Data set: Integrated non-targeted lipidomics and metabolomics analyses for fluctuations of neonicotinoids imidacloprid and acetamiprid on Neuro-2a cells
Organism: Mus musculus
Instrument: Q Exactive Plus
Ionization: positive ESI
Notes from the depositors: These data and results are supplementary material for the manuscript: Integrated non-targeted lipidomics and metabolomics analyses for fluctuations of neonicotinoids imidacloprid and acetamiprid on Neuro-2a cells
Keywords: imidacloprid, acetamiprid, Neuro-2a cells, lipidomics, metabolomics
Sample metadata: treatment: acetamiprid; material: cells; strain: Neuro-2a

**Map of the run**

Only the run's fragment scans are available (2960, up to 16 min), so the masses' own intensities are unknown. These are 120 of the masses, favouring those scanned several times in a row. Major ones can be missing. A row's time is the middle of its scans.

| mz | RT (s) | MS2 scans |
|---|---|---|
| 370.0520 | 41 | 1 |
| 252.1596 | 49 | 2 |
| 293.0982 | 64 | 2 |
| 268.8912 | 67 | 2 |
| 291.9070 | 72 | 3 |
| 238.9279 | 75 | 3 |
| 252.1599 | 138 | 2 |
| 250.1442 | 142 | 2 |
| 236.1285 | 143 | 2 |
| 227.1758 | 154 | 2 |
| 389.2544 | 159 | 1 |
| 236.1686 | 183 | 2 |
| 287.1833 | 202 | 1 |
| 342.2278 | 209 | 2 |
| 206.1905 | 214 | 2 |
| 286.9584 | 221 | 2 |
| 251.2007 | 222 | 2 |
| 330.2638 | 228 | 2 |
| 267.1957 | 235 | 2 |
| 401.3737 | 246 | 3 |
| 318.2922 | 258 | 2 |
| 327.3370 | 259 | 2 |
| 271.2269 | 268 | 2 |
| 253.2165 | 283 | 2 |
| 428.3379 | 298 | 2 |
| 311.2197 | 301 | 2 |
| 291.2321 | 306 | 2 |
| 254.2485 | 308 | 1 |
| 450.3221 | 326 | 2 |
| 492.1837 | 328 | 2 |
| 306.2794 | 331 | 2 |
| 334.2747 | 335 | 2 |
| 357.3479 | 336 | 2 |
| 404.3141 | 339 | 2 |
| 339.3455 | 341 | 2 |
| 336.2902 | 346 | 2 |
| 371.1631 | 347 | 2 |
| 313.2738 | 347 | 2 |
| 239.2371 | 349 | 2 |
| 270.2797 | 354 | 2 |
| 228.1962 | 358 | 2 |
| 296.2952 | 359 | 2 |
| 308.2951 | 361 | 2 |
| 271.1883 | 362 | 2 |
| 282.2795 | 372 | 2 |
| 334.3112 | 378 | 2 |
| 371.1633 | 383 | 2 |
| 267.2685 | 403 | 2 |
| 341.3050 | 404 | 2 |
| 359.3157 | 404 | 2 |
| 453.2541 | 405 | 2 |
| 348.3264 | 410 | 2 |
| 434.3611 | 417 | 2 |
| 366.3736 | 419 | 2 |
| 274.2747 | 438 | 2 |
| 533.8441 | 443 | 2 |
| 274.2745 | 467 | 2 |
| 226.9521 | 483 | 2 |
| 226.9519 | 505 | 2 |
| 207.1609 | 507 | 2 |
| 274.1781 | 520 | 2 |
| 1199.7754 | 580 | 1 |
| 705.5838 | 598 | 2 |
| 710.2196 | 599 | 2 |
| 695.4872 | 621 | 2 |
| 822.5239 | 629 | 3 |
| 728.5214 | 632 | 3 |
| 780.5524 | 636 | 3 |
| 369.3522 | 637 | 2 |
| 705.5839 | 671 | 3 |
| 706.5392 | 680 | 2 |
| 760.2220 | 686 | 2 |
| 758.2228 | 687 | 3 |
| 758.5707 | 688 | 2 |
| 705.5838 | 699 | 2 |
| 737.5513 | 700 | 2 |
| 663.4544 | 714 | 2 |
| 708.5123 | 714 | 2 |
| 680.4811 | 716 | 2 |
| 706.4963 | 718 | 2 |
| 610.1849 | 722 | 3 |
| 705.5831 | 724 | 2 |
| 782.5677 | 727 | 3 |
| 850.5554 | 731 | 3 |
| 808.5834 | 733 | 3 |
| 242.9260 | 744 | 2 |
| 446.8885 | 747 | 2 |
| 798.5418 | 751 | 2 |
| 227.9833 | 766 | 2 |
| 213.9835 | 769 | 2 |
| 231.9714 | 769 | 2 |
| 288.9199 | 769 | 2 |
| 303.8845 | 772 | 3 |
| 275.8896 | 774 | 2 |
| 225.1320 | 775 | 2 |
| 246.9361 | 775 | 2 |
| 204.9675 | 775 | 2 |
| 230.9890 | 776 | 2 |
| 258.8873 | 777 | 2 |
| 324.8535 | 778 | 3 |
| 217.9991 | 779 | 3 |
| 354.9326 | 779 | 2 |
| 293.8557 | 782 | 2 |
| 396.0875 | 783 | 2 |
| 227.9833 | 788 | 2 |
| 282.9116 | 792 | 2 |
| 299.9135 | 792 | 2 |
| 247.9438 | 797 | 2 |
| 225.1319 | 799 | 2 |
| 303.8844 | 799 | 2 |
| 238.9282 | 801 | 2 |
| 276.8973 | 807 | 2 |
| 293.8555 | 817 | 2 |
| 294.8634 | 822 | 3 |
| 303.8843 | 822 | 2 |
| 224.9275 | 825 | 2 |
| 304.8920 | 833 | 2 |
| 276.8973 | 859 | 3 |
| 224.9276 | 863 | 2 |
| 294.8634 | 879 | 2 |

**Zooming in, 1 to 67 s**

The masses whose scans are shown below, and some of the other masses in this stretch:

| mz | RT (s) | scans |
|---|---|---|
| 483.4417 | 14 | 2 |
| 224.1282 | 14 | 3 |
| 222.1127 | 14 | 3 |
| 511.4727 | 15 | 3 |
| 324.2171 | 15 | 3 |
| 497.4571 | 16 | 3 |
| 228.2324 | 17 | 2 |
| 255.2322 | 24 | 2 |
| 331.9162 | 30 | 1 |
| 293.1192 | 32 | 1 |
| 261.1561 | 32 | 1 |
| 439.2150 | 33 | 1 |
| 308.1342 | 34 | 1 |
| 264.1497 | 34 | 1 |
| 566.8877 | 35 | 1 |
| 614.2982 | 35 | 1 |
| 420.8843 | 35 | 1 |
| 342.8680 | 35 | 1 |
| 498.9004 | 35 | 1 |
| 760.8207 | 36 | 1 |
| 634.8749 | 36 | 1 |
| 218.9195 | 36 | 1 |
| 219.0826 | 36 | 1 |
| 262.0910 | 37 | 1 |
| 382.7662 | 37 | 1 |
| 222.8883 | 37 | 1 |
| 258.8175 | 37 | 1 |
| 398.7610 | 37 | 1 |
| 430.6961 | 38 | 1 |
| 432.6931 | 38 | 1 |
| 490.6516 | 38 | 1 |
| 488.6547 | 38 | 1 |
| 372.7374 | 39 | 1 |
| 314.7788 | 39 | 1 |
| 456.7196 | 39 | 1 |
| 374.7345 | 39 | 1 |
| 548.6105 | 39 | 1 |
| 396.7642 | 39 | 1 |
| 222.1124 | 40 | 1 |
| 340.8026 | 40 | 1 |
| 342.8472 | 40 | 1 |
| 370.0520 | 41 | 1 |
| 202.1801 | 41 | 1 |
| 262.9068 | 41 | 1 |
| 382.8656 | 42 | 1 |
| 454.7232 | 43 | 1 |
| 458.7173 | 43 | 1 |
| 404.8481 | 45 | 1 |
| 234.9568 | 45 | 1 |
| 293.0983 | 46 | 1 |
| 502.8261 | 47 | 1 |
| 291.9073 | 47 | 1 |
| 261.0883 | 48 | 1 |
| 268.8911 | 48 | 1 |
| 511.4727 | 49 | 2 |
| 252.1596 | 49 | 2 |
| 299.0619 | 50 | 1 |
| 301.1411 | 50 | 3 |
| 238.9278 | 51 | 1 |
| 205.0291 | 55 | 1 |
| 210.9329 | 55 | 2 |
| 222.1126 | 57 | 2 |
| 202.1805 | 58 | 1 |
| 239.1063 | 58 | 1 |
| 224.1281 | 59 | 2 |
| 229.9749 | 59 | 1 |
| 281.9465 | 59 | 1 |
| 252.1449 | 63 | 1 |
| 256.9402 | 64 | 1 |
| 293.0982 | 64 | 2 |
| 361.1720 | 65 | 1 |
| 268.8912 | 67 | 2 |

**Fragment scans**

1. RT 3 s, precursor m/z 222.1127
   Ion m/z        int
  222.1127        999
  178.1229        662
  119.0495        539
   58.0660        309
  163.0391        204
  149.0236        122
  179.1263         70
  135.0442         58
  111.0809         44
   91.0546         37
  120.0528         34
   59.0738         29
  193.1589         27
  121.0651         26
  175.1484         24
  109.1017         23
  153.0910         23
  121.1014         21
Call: The ion is C12H16NO3+. (p = 1.00).
Peak formulas, by exact mass:
222.1127 C12H16NO3+ (precursor)
178.1229 C11H16NO+ loss of CO2
163.0391 C9H7O3+ loss of C3H9N
149.0236 C8H5O3+ loss of C4H11N
135.0442 C8H7O2+ loss of C4H9NO
119.0495 C8H7O+
111.0809 C7H11O+
91.0546 C7H7+
58.0660 C3H8N+
Chance of each structure for C12H16NO3 [M]+:
C[N+](C)(C)CC(=O)c1ccc(C(=O)O)cc1 (in silico) 0.09
C[N+](C)(C)C(C(=O)O)C(=O)c1ccccc1 (in silico) 0.07
other 0.84

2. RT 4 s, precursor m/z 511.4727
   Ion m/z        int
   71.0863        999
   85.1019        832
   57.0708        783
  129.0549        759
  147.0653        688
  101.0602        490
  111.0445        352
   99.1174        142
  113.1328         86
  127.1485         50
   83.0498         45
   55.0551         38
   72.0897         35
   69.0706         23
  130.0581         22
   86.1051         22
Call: The ion is C32H63O4+. (p = 0.98). Class: Fatty Acyls.
Peak formulas, by exact mass:
147.0653 C6H11O4+
129.0549 C6H9O3+
127.1485 C9H19+
113.1328 C8H17+
111.0445 C6H7O2+
101.0602 C5H9O2+
99.1174 C7H15+
85.1019 C6H13+
83.0498 C5H7O+
71.0863 C5H11+
57.0708 C4H9+

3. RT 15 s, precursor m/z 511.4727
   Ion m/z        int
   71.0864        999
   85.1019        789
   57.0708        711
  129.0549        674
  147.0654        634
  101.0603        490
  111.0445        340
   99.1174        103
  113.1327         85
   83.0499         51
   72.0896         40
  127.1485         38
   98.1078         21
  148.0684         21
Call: The ion is C32H63O4+. (p = 0.98).
Peak formulas, by exact mass:
147.0654 C6H11O4+
129.0549 C6H9O3+
113.1327 C8H17+
111.0445 C6H7O2+
101.0603 C5H9O2+
99.1174 C7H15+
85.1019 C6H13+
83.0499 C5H7O+
71.0864 C5H11+
57.0708 C4H9+

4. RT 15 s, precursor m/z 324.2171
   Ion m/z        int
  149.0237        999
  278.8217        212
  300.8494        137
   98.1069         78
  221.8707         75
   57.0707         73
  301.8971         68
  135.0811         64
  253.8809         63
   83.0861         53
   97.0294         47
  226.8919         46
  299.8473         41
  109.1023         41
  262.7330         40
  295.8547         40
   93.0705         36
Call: Ion C18H30NO4+, likely [M+NH4]+ of C18H26O4; structure open. (p = 0.93).
Peak formulas, by exact mass:
149.0237 C8H5O3+
135.0811 C9H11O+
109.1023 C8H13+
97.0294 C5H5O2+
83.0861 C6H11+
57.0707 C4H9+
Chance of each structure for C18H26O4 [M+NH4]+:
Decyl hydrogen phthalate, CCCCCCCCCCOC(=O)c1ccccc1C(=O)O 0.06
Dipentyl phthalate, CCCCCOC(=O)c1ccccc1C(=O)OCCCCC 0.05
Monoisodecyl phthalate, CC(C)CCCCCCCOC(=O)c1ccccc1C(=O)O 0.03
other 0.86

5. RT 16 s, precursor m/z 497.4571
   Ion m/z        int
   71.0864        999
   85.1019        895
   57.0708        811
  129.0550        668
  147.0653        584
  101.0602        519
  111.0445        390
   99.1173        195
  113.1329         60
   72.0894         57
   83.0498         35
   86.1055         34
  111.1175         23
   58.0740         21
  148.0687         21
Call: Formula only (level 4): C31H60O4, [M+H]+.
Peak formulas, by exact mass:
147.0653 C6H11O4+
129.0550 C6H9O3+
113.1329 C8H17+
111.0445 C6H7O2+
101.0602 C5H9O2+
99.1173 C7H15+
85.1019 C6H13+
71.0864 C5H11+
57.0708 C4H9+

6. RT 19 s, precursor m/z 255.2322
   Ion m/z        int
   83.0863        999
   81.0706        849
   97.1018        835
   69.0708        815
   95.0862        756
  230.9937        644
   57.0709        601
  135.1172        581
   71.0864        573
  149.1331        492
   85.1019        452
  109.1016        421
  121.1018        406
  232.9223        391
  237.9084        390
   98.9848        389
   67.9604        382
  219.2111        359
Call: The ion is C16H31O2+. (p = 1.00). Class: Fatty Acyls. May be an in-source fragment.
Peak formulas, by exact mass:
219.2111 C16H27+ loss of 2 H2O
135.1172 C10H15+
121.1018 C9H13+
109.1016 C8H13+
97.1018 C7H13+
95.0862 C7H11+
85.1019 C6H13+
83.0863 C6H11+
81.0706 C6H9+
71.0864 C5H11+
69.0708 C5H9+
57.0709 C4H9+

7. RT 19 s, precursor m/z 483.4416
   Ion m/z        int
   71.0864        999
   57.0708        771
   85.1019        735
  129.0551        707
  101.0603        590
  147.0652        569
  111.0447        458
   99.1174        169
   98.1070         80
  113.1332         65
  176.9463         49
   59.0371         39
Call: The ion is C30H59O4+. (p = 0.98).
Peak formulas, by exact mass:
147.0652 C6H11O4+
129.0551 C6H9O3+
113.1332 C8H17+
111.0447 C6H7O2+
101.0603 C5H9O2+
99.1174 C7H15+
85.1019 C6H13+
71.0864 C5H11+
57.0708 C4H9+

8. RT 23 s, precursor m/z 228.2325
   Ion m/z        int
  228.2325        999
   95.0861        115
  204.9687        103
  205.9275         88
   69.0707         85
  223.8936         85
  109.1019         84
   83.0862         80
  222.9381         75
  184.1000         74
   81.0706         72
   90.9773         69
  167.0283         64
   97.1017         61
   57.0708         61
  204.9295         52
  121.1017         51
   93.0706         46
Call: The ion is C14H30NO+. (p = 0.90).
Peak formulas, by exact mass:
228.2325 C14H30NO+ (precursor)
121.1017 C9H13+
109.1019 C8H13+
97.1017 C7H13+
95.0861 C7H11+
93.0706 C7H9+
83.0862 C6H11+
81.0706 C6H9+
69.0707 C5H9+
57.0708 C4H9+

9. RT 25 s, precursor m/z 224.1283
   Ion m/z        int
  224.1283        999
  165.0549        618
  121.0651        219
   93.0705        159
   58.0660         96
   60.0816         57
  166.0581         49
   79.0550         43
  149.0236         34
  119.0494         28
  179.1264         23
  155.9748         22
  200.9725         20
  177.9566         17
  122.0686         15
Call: The ion is C12H18NO3+. (p = 1.00).
Peak formulas, by exact mass:
224.1283 C12H18NO3+ (precursor)
165.0549 C9H9O3+ loss of C3H9N
121.0651 C8H9O+
119.0494 C8H7O+
93.0705 C7H9+
79.0550 C6H7+
60.0816 C3H10N+
58.0660 C3H8N+

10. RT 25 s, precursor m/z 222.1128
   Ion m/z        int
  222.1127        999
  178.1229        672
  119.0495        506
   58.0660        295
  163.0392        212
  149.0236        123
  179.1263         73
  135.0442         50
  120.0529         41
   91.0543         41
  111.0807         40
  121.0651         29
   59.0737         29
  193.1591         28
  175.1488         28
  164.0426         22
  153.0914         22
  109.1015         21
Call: The ion is C12H16NO3+. (p = 1.00).
Peak formulas, by exact mass:
222.1127 C12H16NO3+ (precursor)
178.1229 C11H16NO+ loss of CO2
163.0392 C9H7O3+ loss of C3H9N
149.0236 C8H5O3+ loss of C4H11N
135.0442 C8H7O2+ loss of C4H9NO
121.0651 C8H9O+
119.0495 C8H7O+
111.0807 C7H11O+
91.0543 C7H7+
58.0660 C3H8N+
Chance of each structure for C12H16NO3 [M]+:
C[N+](C)(C)CC(=O)c1ccc(C(=O)O)cc1 (in silico) 0.09
C[N+](C)(C)C(C(=O)O)C(=O)c1ccccc1 (in silico) 0.07
other 0.84

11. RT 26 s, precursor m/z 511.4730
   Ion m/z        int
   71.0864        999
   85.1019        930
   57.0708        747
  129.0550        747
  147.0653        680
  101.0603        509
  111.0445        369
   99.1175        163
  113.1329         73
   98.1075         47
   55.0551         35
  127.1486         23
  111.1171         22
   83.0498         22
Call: The ion is C32H63O4+. (p = 0.98).
Peak formulas, by exact mass:
147.0653 C6H11O4+
129.0550 C6H9O3+
113.1329 C8H17+
111.0445 C6H7O2+
101.0603 C5H9O2+
99.1175 C7H15+
85.1019 C6H13+
71.0864 C5H11+
57.0708 C4H9+

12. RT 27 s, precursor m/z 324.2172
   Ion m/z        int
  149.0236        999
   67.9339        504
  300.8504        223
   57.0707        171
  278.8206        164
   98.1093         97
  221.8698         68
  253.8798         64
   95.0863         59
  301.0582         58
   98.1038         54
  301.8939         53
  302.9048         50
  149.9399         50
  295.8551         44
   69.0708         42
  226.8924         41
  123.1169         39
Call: Ion C18H30NO4+, likely [M+NH4]+ of C18H26O4; structure open. (p = 0.91). Class: Benzene and substituted derivatives.
Peak formulas, by exact mass:
149.0236 C8H5O3+
95.0863 C7H11+
69.0708 C5H9+
57.0707 C4H9+
Chance of each structure for C18H26O4 [M+NH4]+:
Decyl hydrogen phthalate, CCCCCCCCCCOC(=O)c1ccccc1C(=O)O 0.06
Dipentyl phthalate, CCCCCOC(=O)c1ccccc1C(=O)OCCCCC 0.05
Monoisodecyl phthalate, CC(C)CCCCCCCOC(=O)c1ccccc1C(=O)O 0.03
other 0.86

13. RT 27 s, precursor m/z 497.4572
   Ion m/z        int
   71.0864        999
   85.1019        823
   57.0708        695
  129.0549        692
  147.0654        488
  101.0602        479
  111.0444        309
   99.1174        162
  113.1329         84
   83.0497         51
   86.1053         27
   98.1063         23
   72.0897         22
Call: Formula only (level 4): C31H60O4, [M+H]+.
Peak formulas, by exact mass:
147.0654 C6H11O4+
129.0549 C6H9O3+
113.1329 C8H17+
111.0444 C6H7O2+
101.0602 C5H9O2+
99.1174 C7H15+
85.1019 C6H13+
83.0497 C5H7O+
71.0864 C5H11+
57.0708 C4H9+

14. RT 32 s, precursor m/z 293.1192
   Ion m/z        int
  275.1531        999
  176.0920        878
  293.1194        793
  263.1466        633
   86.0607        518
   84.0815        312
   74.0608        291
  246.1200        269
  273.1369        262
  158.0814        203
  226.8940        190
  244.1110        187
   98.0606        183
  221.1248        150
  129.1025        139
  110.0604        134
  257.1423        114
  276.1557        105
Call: Mass differences fit HCl to 257.1423. By mass alone: 86.0607 C4H8NO+, 84.0815 C5H10N+, 74.0608 C3H8NO+.

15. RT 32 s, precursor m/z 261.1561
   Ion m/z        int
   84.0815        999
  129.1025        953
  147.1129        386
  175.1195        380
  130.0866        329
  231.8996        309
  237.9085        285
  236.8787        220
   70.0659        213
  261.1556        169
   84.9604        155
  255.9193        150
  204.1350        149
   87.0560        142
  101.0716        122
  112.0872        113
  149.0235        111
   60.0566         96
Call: By mass alone: 147.1129 C6H15N2O2+, 130.0866 C6H12NO2+, 112.0872 C5H10N3+, 101.0716 C4H9N2O+, 87.0560 C3H7N2O+, 84.0815 C5H10N+, 70.0659 C4H8N+. Candidate ion formulas, none certain: C10H21N4O4+ 0.44.

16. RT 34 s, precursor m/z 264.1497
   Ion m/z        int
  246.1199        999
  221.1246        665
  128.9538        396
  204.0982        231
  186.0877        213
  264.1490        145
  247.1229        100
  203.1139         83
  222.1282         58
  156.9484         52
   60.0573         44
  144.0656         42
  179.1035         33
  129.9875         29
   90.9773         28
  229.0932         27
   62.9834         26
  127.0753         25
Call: Best ion formula, uncertain: C8H19N6O4+. The selected precursor is its M+1 isotope peak. (p = 0.61)

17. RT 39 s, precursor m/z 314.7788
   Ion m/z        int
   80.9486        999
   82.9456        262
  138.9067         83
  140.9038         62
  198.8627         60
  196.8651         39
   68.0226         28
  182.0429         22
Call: Reads as inorganic or metal-containing ion. (p = 0.80)

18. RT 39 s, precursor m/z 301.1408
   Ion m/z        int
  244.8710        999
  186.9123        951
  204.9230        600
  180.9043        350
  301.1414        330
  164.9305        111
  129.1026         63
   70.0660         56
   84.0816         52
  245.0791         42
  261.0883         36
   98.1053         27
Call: Best ion formula, uncertain: C16H22NaO4+. A better scan would help confirm this. Some main peaks are unassigned, so the spectrum may be mixed.

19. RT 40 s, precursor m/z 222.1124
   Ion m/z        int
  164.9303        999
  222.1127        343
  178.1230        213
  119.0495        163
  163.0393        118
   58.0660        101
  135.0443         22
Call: The ion is C12H16NO3+. A better scan would help confirm this. Some main peaks are unassigned, so the spectrum may be mixed.

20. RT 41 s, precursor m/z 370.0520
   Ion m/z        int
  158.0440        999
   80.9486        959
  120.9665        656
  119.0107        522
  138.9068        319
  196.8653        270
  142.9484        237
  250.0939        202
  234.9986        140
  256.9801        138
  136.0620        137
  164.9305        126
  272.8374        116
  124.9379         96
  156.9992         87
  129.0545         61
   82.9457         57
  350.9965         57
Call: The ion is C10H14N5NaO7P+. Some main peaks are unassigned, so the spectrum may be mixed.

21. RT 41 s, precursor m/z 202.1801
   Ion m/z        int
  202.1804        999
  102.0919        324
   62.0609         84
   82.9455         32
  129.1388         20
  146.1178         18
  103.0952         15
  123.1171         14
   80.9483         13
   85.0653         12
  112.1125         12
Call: Likely 4-Hydroxy-1-(2-hydroxyethyl)-2,2,6,6-tetramethylpiperidine, CC1(C)CC(O)CC(C)(C)N1CCO (C11H23NO2, [M+H]+). (p = 0.77).
Peak formulas, by exact mass:
202.1804 C11H24NO2+ (precursor)
146.1178 C7H16NO2+ loss of C4H8
123.1171 C9H15+
102.0919 C5H12NO+
62.0609 C2H8NO+
Chance of each structure for C11H23NO2 [M+H]+:
4-Hydroxy-1-(2-hydroxyethyl)-2,2,6,6-tetramethylpiperidine, CC1(C)CC(O)CC(C)(C)N1CCO 0.77
1-(2-hydroxyethyl)-2,2,5,6-tetramethylpiperidin-4-ol, CC1C(O)CC(C)(C)N(CCO)C1C 0.04
1-(2-hydroxyethyl)-2,2,5,5-tetramethylpiperidin-4-ol, CC1(C)CN(CCO)C(C)(C)CC1O 0.04
other 0.15

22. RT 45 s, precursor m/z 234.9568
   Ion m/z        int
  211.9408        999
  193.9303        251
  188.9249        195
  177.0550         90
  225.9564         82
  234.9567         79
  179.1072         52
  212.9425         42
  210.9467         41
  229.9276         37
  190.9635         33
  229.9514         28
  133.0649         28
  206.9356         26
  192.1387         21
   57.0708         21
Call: Reads as inorganic or metal-containing ion. (p = 0.80)

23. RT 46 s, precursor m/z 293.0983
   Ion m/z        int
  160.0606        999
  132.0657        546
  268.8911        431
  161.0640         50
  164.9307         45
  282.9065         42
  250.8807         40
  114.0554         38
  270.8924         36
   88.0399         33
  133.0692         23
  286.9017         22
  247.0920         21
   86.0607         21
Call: [M+H]+ of C10H16N2O8; best candidate, uncertain: EDTA, O=C(O)CN(CCN(CC(=O)O)CC(=O)O)CC(=O)O. (p = 0.57).
Peak formulas, by exact mass:
160.0606 C6H10NO4+
132.0657 C5H10NO3+
Chance of each structure for C10H16N2O8 [M+H]+:
EDTA, O=C(O)CN(CCN(CC(=O)O)CC(=O)O)CC(=O)O 0.57
CN(CCN(C)C(C(=O)O)C(=O)O)C(C(=O)O)C(=O)O 0.07
O=CC(O)N(CCN(CC(=O)O)CC(=O)O)CC(=O)O 0.06
C=COON(CCN(CC(=O)O)CC(=O)O)OOC=C 0.05
O=COCN(CCN(COC=O)CC(=O)O)CC(=O)O 0.04
other 0.21

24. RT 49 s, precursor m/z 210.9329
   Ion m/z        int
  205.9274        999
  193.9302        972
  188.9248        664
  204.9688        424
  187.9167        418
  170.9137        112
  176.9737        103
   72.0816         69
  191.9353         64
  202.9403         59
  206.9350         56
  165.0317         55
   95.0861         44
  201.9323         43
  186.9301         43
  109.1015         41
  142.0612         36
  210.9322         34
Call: Reads as inorganic or metal-containing ion. (p = 0.80)

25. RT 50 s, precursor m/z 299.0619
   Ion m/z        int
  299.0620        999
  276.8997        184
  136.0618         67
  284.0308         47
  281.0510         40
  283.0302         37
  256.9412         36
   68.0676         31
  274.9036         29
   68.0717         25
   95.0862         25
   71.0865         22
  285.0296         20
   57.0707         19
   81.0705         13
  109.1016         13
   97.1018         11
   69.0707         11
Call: By mass alone: 97.1018 C7H13+, 95.0862 C7H11+, 81.0705 C6H9+, 71.0865 C5H11+, 57.0707 C4H9+.

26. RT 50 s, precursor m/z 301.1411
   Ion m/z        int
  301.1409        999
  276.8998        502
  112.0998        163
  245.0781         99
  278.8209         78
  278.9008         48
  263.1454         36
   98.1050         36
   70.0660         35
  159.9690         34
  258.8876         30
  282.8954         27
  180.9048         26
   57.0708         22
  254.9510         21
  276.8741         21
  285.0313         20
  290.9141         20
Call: Best ion formula, uncertain: C16H22NaO4+. A better scan would help confirm this.

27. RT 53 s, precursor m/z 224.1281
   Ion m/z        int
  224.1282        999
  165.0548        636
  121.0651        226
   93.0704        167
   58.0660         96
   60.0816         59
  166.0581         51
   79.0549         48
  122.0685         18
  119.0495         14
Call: The ion is C12H18NO3+. (p = 1.00).
Peak formulas, by exact mass:
224.1282 C12H18NO3+ (precursor)
165.0548 C9H9O3+ loss of C3H9N
121.0651 C8H9O+
93.0704 C7H9+
79.0549 C6H7+
60.0816 C3H10N+
58.0660 C3H8N+
Chance of each structure for C12H18NO3 [M]+:
tyrosine betaine, C[N+](C)(C)C(Cc1ccc(O)cc1)C(=O)O 0.10
C[N+](C)(C)CC(OC(=O)O)c1ccccc1 (in silico) 0.05
other 0.85

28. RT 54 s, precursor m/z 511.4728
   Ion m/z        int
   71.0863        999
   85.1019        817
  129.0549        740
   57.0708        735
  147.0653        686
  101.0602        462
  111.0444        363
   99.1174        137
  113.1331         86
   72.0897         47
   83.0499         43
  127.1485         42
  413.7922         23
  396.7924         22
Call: The ion is C32H63O4+. (p = 0.98).
Peak formulas, by exact mass:
147.0653 C6H11O4+
129.0549 C6H9O3+
127.1485 C9H19+
113.1331 C8H17+
111.0444 C6H7O2+
101.0602 C5H9O2+
99.1174 C7H15+
85.1019 C6H13+
83.0499 C5H7O+
71.0863 C5H11+
57.0708 C4H9+

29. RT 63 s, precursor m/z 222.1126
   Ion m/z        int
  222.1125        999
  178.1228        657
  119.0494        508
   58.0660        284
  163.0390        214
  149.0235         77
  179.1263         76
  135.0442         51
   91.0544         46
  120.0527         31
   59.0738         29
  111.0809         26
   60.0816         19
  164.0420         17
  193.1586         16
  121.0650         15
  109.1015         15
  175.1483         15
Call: The ion is C12H16NO3+. (p = 1.00).
Peak formulas, by exact mass:
222.1125 C12H16NO3+ (precursor)
178.1228 C11H16NO+ loss of CO2
163.0390 C9H7O3+ loss of C3H9N
149.0235 C8H5O3+ loss of C4H11N
135.0442 C8H7O2+ loss of C4H9NO
119.0494 C8H7O+
91.0544 C7H7+
58.0660 C3H8N+
Chance of each structure for C12H16NO3 [M]+:
C[N+](C)(C)CC(=O)c1ccc(C(=O)O)cc1 (in silico) 0.09
C[N+](C)(C)C(C(=O)O)C(=O)c1ccccc1 (in silico) 0.07
other 0.84

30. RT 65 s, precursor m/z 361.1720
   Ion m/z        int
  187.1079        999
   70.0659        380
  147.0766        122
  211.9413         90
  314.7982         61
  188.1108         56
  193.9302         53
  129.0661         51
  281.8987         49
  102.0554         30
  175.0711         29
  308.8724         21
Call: Best ion formula, uncertain: C14H25N4O7+. (p = 0.75).
Peak formulas, by exact mass:
187.1079 C8H15N2O3+
147.0766 C5H11N2O3+
129.0661 C5H9N2O2+
70.0659 C4H8N+
Chance of each structure for C14H24N4O7 [M+H]+:
CC(NC(=O)C1CCCN1C(=O)C(CO)NC(=O)C(N)CO)C(=O)O (in silico) 0.15
other 0.85

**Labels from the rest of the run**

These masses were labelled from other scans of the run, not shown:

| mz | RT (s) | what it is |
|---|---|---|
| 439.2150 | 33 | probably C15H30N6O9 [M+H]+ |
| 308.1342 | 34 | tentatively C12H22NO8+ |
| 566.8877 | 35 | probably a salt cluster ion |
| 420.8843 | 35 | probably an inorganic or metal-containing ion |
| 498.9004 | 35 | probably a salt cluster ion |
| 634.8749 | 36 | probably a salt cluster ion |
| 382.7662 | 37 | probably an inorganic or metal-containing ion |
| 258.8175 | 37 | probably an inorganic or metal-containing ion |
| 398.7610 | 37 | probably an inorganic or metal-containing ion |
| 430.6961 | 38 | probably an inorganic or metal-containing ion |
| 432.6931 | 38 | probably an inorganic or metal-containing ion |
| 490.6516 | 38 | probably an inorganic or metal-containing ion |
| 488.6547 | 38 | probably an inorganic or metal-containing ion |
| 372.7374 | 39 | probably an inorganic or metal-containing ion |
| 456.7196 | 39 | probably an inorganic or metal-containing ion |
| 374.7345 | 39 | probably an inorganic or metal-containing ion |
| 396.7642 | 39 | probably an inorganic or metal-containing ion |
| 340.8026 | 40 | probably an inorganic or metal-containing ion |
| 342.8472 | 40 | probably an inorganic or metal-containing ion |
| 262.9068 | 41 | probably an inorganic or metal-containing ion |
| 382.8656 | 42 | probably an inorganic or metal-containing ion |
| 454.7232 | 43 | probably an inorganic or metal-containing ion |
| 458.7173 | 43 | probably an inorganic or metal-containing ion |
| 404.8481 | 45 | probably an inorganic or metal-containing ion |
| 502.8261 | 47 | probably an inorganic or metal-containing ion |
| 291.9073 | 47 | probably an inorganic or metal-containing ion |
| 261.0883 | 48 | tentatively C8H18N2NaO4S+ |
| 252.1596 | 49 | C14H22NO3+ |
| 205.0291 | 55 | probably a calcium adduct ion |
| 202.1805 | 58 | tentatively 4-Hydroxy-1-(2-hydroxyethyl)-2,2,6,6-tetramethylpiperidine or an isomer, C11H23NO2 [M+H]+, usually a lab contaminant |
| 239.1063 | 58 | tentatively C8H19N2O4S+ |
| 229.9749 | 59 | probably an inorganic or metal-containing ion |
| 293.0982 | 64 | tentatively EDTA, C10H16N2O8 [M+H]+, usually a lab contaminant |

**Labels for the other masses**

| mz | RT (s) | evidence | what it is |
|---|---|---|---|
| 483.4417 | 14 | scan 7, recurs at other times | C30H59O4+ (perhaps background, or a peak's tail) |
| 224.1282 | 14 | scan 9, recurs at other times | C12H18NO3+ (perhaps background, or a peak's tail) |
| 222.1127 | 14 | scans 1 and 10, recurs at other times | C12H16NO3+ (perhaps background, or a peak's tail) |
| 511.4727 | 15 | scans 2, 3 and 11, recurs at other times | C32H63O4+ (perhaps background, or a peak's tail) |
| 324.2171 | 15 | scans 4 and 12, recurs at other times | probably C18H26O4 [M+NH4]+ (perhaps background, or a peak's tail) |
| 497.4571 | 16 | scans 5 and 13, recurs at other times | probably C31H60O4 [M+H]+ (perhaps background, or a peak's tail) |
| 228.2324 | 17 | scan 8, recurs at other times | C14H30NO+ (perhaps background, or a peak's tail) |
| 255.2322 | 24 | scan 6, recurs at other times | C16H31O2+ (perhaps background, or a peak's tail) |
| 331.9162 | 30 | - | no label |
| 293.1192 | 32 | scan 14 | no label |
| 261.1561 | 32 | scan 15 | no label |
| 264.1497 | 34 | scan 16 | perhaps an isotope peak of C8H19N6O4+ |
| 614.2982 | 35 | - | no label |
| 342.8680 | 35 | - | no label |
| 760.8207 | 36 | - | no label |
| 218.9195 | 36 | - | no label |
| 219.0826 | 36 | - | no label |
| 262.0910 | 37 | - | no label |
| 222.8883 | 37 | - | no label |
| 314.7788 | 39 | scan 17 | probably an inorganic or metal-containing ion |
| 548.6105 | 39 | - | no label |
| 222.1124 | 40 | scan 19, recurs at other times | probably C12H16NO3+ (the spectrum may be mixed) (perhaps background, or a peak's tail) |
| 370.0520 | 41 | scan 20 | probably C10H14N5NaO7P+ (the spectrum may be mixed) |
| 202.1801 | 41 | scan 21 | likely 4-Hydroxy-1-(2-hydroxyethyl)-2,2,6,6-tetramethylpiperidine, C11H23NO2 [M+H]+, usually a lab contaminant |
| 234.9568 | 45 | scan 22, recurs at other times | probably an inorganic or metal-containing ion (perhaps background, or a peak's tail) |
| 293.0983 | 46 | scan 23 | tentatively EDTA, C10H16N2O8 [M+H]+, usually a lab contaminant |
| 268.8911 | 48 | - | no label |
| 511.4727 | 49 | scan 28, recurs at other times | C32H63O4+ (perhaps background, or a peak's tail) |
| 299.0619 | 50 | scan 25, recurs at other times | no label (perhaps background, or a peak's tail) |
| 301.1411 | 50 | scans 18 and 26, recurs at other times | tentatively C16H22NaO4+ (the spectrum may be mixed) (perhaps background, or a peak's tail) |
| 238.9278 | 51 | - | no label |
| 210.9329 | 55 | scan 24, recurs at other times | probably an inorganic or metal-containing ion (perhaps background, or a peak's tail) |
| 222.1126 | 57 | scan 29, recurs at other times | C12H16NO3+ (perhaps background, or a peak's tail) |
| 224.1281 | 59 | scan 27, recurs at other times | C12H18NO3+ (perhaps background, or a peak's tail) |
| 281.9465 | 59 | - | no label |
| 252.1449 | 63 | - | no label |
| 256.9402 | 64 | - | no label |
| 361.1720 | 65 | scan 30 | tentatively C14H25N4O7+ |
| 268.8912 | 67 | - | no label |